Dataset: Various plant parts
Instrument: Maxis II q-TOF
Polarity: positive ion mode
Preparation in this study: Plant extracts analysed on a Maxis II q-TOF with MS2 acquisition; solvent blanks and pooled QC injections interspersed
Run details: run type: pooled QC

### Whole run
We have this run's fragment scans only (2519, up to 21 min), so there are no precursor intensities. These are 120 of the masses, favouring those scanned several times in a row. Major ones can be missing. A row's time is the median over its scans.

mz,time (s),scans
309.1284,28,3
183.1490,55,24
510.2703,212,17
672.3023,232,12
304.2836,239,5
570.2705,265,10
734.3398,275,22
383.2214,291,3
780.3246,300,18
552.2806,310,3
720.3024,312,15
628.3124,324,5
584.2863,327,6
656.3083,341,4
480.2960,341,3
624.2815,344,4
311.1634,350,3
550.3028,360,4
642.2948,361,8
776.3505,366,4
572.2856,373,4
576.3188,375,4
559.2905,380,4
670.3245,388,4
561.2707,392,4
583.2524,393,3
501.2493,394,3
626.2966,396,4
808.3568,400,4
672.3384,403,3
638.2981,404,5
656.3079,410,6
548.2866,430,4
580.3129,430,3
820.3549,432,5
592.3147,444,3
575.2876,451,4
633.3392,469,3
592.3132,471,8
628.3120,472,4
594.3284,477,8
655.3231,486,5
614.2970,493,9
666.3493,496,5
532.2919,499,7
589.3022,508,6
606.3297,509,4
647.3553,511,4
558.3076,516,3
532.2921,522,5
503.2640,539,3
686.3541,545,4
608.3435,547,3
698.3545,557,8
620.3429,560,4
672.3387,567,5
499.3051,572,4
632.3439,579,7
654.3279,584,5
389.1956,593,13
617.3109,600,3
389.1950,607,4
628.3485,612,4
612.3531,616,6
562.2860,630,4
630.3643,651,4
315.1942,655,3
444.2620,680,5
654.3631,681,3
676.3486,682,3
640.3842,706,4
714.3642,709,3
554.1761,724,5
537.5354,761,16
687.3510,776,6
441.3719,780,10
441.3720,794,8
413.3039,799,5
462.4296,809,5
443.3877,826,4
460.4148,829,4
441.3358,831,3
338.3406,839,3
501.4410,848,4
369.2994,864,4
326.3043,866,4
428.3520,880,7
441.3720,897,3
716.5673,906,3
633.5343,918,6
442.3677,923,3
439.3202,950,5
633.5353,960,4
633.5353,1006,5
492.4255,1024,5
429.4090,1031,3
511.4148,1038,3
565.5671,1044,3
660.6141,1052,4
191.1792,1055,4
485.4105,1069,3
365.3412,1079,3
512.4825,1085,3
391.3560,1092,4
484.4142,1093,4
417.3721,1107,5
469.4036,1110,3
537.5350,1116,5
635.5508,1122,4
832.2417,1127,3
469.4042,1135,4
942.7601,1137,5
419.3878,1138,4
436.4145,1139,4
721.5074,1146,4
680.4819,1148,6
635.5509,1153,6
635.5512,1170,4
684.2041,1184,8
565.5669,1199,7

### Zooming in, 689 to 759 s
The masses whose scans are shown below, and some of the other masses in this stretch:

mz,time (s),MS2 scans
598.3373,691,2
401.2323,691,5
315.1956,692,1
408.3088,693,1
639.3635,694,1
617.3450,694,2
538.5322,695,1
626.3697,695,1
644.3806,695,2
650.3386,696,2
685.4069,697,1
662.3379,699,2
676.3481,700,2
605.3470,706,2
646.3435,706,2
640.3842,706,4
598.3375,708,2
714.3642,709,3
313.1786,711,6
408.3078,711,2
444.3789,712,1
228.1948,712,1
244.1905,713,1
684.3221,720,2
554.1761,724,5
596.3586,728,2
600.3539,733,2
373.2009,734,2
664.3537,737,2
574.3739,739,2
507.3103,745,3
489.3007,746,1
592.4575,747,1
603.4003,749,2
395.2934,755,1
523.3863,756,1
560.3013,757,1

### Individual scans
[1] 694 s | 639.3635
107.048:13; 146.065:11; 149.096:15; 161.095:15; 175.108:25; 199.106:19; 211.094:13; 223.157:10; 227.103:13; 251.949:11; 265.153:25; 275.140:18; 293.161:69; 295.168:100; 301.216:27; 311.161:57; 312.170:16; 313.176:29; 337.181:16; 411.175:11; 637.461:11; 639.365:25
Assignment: Ion formula C36H51N2O8+; adduct and structure open. Another ion of the same compound would help confirm this. Confidence 0.95.
Assigned peaks:
- 107.048 C7H7O+
- 149.096 C10H13O+
- 161.095 C11H13O+
- 175.108 C7H15N2O3+
- 199.106 C9H15N2O3+
- 227.103 C10H15N2O4+
- 265.153 C14H21N2O3+
- 301.216 C20H29O2+
- 639.365 precursor

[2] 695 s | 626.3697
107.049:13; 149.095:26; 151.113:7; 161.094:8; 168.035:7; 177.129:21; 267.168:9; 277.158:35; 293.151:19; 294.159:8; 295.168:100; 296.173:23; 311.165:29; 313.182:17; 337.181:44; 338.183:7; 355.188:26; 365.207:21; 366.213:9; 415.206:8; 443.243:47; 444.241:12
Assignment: Ion C36H52NO8+, likely [M+NH4]+ of C36H48O8; structure open. Confidence 0.91.
Assigned peaks:
- 107.049 C7H7O+
- 149.095 C10H13O+
- 161.094 C11H13O+
- 277.158 C20H21O+
- 293.151 C20H21O2+
- 295.168 C20H23O2+
- 311.165 C20H23O3+
- 355.188 C22H27O4+
- 365.207 C24H29O3+
- 415.206 C24H31O6+
- 443.243 C26H35O6+
- 444.241 C25H34NO6+

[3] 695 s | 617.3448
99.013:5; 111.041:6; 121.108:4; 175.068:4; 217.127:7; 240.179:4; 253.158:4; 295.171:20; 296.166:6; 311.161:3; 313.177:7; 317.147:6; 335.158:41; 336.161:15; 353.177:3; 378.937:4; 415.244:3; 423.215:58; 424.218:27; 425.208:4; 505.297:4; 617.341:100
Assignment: Ion formula probably C36H50NaO7+. Another ion of the same compound would help confirm this. Confidence 0.73.
Assigned peaks:
- 111.041 C4H8NaO2+
- 295.171 C20H23O2+
- 335.158 C20H24NaO3+
- 353.177 C22H25O4+
- 425.208 C27H30NaO3+
- 617.341 precursor

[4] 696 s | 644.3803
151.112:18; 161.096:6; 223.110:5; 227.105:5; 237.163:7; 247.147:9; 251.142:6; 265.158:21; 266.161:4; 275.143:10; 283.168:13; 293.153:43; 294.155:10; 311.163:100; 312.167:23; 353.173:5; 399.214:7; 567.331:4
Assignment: Ion C36H54NO9+, likely [M+NH4]+ of C36H50O9; structure open. Confidence 0.99.
Assigned peaks:
- 151.112 C10H15O+
- 161.096 C11H13O+
- 223.110 C16H15O+
- 227.105 C15H15O2+
- 237.163 C18H21+
- 247.147 C19H19+
- 251.142 C18H19O+
- 265.158 C19H21O+
- 275.143 C20H19O+
- 283.168 C19H23O2+
- 293.153 C20H21O2+
- 311.163 C20H23O3+
- 353.173 C22H25O4+
- 399.214 C24H31O5+
- 567.331 C34H47O7+ loss of C2H7NO2

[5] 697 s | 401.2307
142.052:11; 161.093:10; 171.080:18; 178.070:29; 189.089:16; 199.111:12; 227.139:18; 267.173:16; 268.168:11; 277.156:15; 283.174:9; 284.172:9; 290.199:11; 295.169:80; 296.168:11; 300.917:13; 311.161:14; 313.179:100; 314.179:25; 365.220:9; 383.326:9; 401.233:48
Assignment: Ion formula probably C24H33O5+. Confidence 0.57.
Assigned peaks:
- 171.080 C12H11O+
- 189.089 C12H13O2+
- 199.111 C14H15O+
- 267.173 C19H23O+
- 295.169 C20H23O2+
- 311.161 C20H23O3+ loss of C4H10O2
- 313.179 C20H25O3+ loss of C4H8O2
- 401.233 precursor

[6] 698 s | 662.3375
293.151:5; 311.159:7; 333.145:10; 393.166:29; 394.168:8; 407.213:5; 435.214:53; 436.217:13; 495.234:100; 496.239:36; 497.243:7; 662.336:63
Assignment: Tentative formulas, best first: C31H52NO14+, score 0.19. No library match.

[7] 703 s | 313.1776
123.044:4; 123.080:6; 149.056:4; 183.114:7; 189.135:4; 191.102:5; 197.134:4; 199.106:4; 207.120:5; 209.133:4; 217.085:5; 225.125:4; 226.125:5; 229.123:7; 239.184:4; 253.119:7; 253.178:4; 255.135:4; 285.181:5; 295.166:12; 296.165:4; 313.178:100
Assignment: Ion formula C20H25O3+; adduct and structure open. A better scan would help confirm this.

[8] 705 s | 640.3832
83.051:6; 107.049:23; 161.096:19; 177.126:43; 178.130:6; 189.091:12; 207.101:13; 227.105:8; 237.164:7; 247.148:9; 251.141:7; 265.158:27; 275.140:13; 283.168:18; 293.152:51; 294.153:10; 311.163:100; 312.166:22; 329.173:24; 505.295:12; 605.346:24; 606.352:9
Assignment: Ion C37H54NO8+, likely [M+NH4]+ of C37H50O8; structure open. Confidence 0.99. Class: Prenol lipids.
Assigned peaks:
- 83.051 C5H7O+
- 107.049 C7H7O+
- 161.096 C11H13O+
- 177.126 C12H17O+
- 189.091 C12H13O2+
- 207.101 C12H15O3+
- 227.105 C15H15O2+
- 237.164 C18H21+
- 247.148 C19H19+
- 251.141 C18H19O+
- 265.158 C19H21O+
- 275.140 C20H19O+
- 283.168 C19H23O2+
- 293.152 C20H21O2+
- 311.163 C20H23O3+
- 329.173 C20H25O4+
- 505.295 C32H41O5+
- 605.346 C37H49O7+ loss of H2O + NH3

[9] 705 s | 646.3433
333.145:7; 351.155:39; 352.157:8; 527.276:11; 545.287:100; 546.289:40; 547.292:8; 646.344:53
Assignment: Tentative formulas, best first: C31H52NO13+, score 0.13. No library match.

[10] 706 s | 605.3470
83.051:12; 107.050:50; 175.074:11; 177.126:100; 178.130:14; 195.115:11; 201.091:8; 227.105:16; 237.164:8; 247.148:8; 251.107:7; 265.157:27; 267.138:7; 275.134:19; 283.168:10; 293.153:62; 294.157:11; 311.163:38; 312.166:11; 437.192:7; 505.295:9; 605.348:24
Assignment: Comes out with scan 8, and the two masses fit one molecule, C37H50O8, as [M+NH4]+ there and [M+H-H2O]+ here. That would make the ion C37H49O7+.
Assigned peaks:
- 83.051 C5H7O+
- 107.050 C7H7O+
- 175.074 C11H11O2+
- 177.126 C12H17O+
- 195.115 C15H15+
- 201.091 C13H13O2+
- 227.105 C15H15O2+
- 237.164 C18H21+
- 247.148 C19H19+
- 251.107 C17H15O2+
- 265.157 C19H21O+
- 267.138 C18H19O2+
- 283.168 C19H23O2+
- 293.153 C20H21O2+
- 311.163 C20H23O3+
- 437.192 C26H29O6+
- 505.295 C32H41O5+
- 605.348 precursor

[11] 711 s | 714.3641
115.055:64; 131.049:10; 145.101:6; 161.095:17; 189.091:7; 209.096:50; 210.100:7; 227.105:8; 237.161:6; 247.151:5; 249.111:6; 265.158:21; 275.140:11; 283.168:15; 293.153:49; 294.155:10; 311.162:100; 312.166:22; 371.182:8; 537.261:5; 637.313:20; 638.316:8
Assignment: Ion C42H52NO9+, likely [M+NH4]+ of C42H48O9; structure open. Confidence 0.84.
Assigned peaks:
- 115.055 C9H7+
- 131.049 C9H7O+
- 145.101 C11H13+
- 161.095 C11H13O+
- 189.091 C12H13O2+
- 209.096 C15H13O+
- 227.105 C15H15O2+
- 237.161 C18H21+
- 247.151 C12H23O5+
- 249.111 C14H17O4+
- 265.158 C19H21O+
- 275.140 C20H19O+
- 283.168 C19H23O2+
- 293.153 C20H21O2+
- 311.162 C20H23O3+
- 537.261 C35H37O5+
- 637.313 C40H45O7+ loss of C2H7NO2

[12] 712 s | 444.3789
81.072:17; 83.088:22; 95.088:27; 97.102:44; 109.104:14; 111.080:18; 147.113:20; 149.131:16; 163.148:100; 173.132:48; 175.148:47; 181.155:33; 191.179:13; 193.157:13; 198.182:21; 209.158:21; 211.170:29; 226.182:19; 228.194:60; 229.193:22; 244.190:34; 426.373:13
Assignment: Ion formula probably C29H50NO2+. A better scan would help confirm this. Confidence 0.78.
Assigned peaks:
- 97.102 C7H13+
- 111.080 C7H11O+
- 149.131 C11H17+
- 163.148 C12H19+
- 173.132 C13H17+
- 175.148 C13H19+
- 191.179 C14H23+
- 193.157 C13H21O+
- 211.170 C13H23O2+
- 226.182 C13H24NO2+
- 228.194 C13H26NO2+
- 229.193 C17H25+
- 426.373 C29H48NO+ loss of H2O

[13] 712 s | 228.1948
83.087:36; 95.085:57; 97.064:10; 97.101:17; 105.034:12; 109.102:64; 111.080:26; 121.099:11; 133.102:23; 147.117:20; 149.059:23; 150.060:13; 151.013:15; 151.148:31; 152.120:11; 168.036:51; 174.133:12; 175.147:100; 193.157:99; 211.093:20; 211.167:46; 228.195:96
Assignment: Ion C13H26NO2+, likely [M+NH4]+ of C13H22O2; structure open. Confidence 0.80.
Assigned peaks:
- 83.087 C6H11+
- 95.085 C7H11+
- 97.064 C6H9O+
- 97.101 C7H13+
- 109.102 C8H13+
- 111.080 C7H11O+
- 133.102 C10H13+
- 147.117 C11H15+
- 151.148 C11H19+ loss of C2H7NO2
- 175.147 C13H19+ loss of 2 H2O + NH3
- 193.157 C13H21O+ loss of H2O + NH3
- 211.167 C13H23O2+ loss of NH3
- 228.195 precursor

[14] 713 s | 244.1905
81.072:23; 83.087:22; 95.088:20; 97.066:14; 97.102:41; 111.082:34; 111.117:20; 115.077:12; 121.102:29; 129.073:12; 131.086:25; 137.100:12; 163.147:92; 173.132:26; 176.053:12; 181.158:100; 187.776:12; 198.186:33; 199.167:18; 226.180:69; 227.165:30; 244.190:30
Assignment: Ion formula C13H26NO3+; adduct and structure open. Confidence 0.98.
Assigned peaks:
- 83.087 C6H11+
- 97.066 C6H9O+
- 97.102 C7H13+
- 111.117 C8H15+
- 121.102 C9H13+
- 131.086 C10H11+
- 163.147 C12H19+
- 173.132 C13H17+
- 181.158 C12H21O+ loss of CH5NO2
- 198.186 C12H24NO+ loss of CH2O2
- 199.167 C12H23O2+ loss of CH3NO
- 226.180 C13H24NO2+ loss of H2O
- 227.165 C13H23O3+ loss of NH3
- 244.190 precursor

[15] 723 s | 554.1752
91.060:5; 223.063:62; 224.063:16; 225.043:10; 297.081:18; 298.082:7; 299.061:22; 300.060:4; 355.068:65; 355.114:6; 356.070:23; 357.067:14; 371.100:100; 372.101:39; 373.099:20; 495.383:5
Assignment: Reads as siloxane background ion. Confidence 0.95.

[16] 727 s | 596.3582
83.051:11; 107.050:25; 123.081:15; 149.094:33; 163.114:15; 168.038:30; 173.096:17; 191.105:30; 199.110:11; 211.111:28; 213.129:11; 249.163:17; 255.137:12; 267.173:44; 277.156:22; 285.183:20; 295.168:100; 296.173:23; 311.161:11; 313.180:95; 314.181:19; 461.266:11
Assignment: Ion formula probably C35H50NO7+. Confidence 0.75.
Assigned peaks:
- 107.050 C7H7O+
- 123.081 C8H11O+
- 149.094 C10H13O+
- 173.096 C12H13O+
- 191.105 C12H15O2+
- 199.110 C14H15O+
- 211.111 C15H15O+
- 213.129 C15H17O+
- 249.163 C19H21+
- 255.137 C17H19O2+
- 267.173 C19H23O+
- 277.156 C20H21O+
- 285.183 C19H25O2+
- 295.168 C20H23O2+
- 311.161 C20H23O3+
- 313.180 C20H25O3+
- 461.266 C30H37O4+

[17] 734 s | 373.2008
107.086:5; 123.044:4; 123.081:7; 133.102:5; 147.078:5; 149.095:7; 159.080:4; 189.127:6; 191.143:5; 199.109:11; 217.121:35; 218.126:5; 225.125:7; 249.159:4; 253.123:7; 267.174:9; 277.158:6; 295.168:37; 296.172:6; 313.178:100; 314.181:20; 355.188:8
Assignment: Ion C22H29O5+, likely [M+H]+ of C22H28O5; structure open. Confidence 0.83.
Assigned peaks:
- 107.086 C8H11+
- 123.044 C7H7O2+
- 123.081 C8H11O+
- 133.102 C10H13+
- 149.095 C10H13O+
- 159.080 C11H11O+
- 189.127 C13H17O+
- 191.143 C13H19O+
- 199.109 C14H15O+
- 217.121 C14H17O2+
- 225.125 C16H17O+
- 253.123 C17H17O2+
- 267.174 C19H23O+
- 277.158 C20H21O+
- 295.168 C20H23O2+ loss of C2H6O3
- 313.178 C20H25O3+ loss of C2H4O2
- 355.188 C22H27O4+ loss of H2O

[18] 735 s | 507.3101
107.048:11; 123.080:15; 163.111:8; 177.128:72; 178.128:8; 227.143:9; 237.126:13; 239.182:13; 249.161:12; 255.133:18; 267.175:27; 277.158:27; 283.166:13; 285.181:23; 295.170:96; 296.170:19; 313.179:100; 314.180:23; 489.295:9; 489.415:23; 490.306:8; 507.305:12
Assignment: Ion formula C32H43O5+; adduct and structure open. Confidence 0.91.
Assigned peaks:
- 107.048 C7H7O+
- 123.080 C8H11O+
- 163.111 C11H15O+
- 177.128 C12H17O+
- 227.143 C16H19O+
- 237.126 C17H17O+
- 249.161 C19H21+
- 267.175 C19H23O+
- 277.158 C20H21O+
- 283.166 C19H23O2+
- 285.181 C19H25O2+
- 295.170 C20H23O2+
- 313.179 C20H25O3+
- 489.295 C32H41O4+ loss of H2O
- 507.305 precursor

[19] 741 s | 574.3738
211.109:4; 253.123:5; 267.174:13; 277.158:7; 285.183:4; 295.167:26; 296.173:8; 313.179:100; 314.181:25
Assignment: Ion C33H52NO7+, likely [M+NH4]+ of C33H48O7; structure open. Confidence 0.92.
Assigned peaks:
- 211.109 C15H15O+
- 253.123 C17H17O2+
- 267.174 C19H23O+
- 277.158 C20H21O+
- 285.183 C19H25O2+
- 295.167 C20H23O2+
- 313.179 C20H25O3+

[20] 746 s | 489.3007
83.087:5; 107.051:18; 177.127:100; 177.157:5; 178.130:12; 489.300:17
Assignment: Ion formula probably C32H41O4+. Another ion of the same compound would help confirm this. Confidence 0.87.
Assigned peaks:
- 107.051 C7H7O+
- 177.127 C12H17O+
- 489.300 precursor

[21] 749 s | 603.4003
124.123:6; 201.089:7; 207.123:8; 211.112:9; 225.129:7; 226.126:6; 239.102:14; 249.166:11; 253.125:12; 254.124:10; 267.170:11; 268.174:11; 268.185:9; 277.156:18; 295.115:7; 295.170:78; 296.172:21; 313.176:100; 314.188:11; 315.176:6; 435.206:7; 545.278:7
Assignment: Ion formula C34H55N2O7+; adduct and structure open. Another ion of the same compound would help confirm this. Confidence 0.97.
Assigned peaks:
- 207.123 C9H19O5+
- 211.112 C15H15O+
- 225.129 C16H17O+
- 226.126 C8H20NO6+
- 239.102 C11H15N2O4+
- 249.166 C19H21+
- 253.125 C10H21O7+
- 254.124 C9H20NO7+
- 267.170 C14H23N2O3+
- 268.174 C11H26NO6+
- 295.115 C15H19O6+
- 295.170 C20H23O2+
- 314.188 C23H24N+

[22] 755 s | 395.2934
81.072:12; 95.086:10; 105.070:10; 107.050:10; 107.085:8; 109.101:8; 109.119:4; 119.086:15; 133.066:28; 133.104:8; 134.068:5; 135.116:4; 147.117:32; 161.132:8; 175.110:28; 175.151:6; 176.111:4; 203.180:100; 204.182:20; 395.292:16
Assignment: Ion formula probably C27H39O2+. Confidence 0.53.
Assigned peaks:
- 81.072 C6H9+
- 95.086 C7H11+
- 105.070 C8H9+
- 107.050 C7H7O+
- 107.085 C8H11+
- 109.101 C8H13+
- 119.086 C9H11+
- 133.066 C9H9O+
- 135.116 C10H15+
- 147.117 C11H15+
- 161.132 C12H17+
- 175.110 C12H15O+
- 203.180 C15H23+
- 395.292 precursor

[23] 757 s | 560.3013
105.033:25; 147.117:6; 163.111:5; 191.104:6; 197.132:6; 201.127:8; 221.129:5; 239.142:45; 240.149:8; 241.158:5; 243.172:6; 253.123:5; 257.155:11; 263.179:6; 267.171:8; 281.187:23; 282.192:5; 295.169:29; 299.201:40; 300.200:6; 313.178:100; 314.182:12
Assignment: Tentative formulas, best first: C27H47NO9P+, score 0.09. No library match.

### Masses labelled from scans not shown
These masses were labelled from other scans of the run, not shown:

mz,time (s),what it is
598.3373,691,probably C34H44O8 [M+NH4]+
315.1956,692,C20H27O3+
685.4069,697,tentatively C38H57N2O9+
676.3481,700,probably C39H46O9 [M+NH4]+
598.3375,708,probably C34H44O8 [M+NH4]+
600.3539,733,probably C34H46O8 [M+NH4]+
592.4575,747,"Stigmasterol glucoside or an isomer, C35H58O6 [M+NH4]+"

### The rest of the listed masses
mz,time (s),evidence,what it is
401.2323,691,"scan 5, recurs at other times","tentatively C24H33O5+ (perhaps background, or a peak's tail)"
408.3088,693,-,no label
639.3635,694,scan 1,probably C36H51N2O8+
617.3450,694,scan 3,tentatively C36H50NaO7+
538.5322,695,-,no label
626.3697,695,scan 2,probably C36H48O8 [M+NH4]+
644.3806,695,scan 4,probably C36H50O9 [M+NH4]+
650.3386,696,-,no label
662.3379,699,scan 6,no label
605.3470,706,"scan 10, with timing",probably [M+H-H2O]+ of the molecule that gives 640.3842 (C37H50O8)
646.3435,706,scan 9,no label
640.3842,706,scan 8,probably C37H50O8 [M+NH4]+
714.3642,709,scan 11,probably C42H48O9 [M+NH4]+
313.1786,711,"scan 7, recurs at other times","probably C20H25O3+ (perhaps background, or a peak's tail)"
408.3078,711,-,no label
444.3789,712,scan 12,tentatively C29H50NO2+
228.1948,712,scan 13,probably C13H22O2 [M+NH4]+
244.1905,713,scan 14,C13H26NO3+
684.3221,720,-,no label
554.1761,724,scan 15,probably a siloxane background ion
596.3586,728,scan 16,tentatively C35H50NO7+
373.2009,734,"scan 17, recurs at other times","probably C22H28O5 [M+H]+ (perhaps background, or a peak's tail)"
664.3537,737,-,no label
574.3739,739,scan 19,probably C33H48O7 [M+NH4]+
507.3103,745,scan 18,C32H43O5+
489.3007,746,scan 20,tentatively C32H41O4+
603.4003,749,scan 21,probably C34H55N2O7+
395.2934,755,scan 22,tentatively C27H39O2+
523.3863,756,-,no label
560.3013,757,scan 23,no label

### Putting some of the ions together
- At 706 s, 2 masses probably come from one molecule, C37H50O8: 640.3842 [M+NH4]+ and 605.3470 [M+H-H2O]+.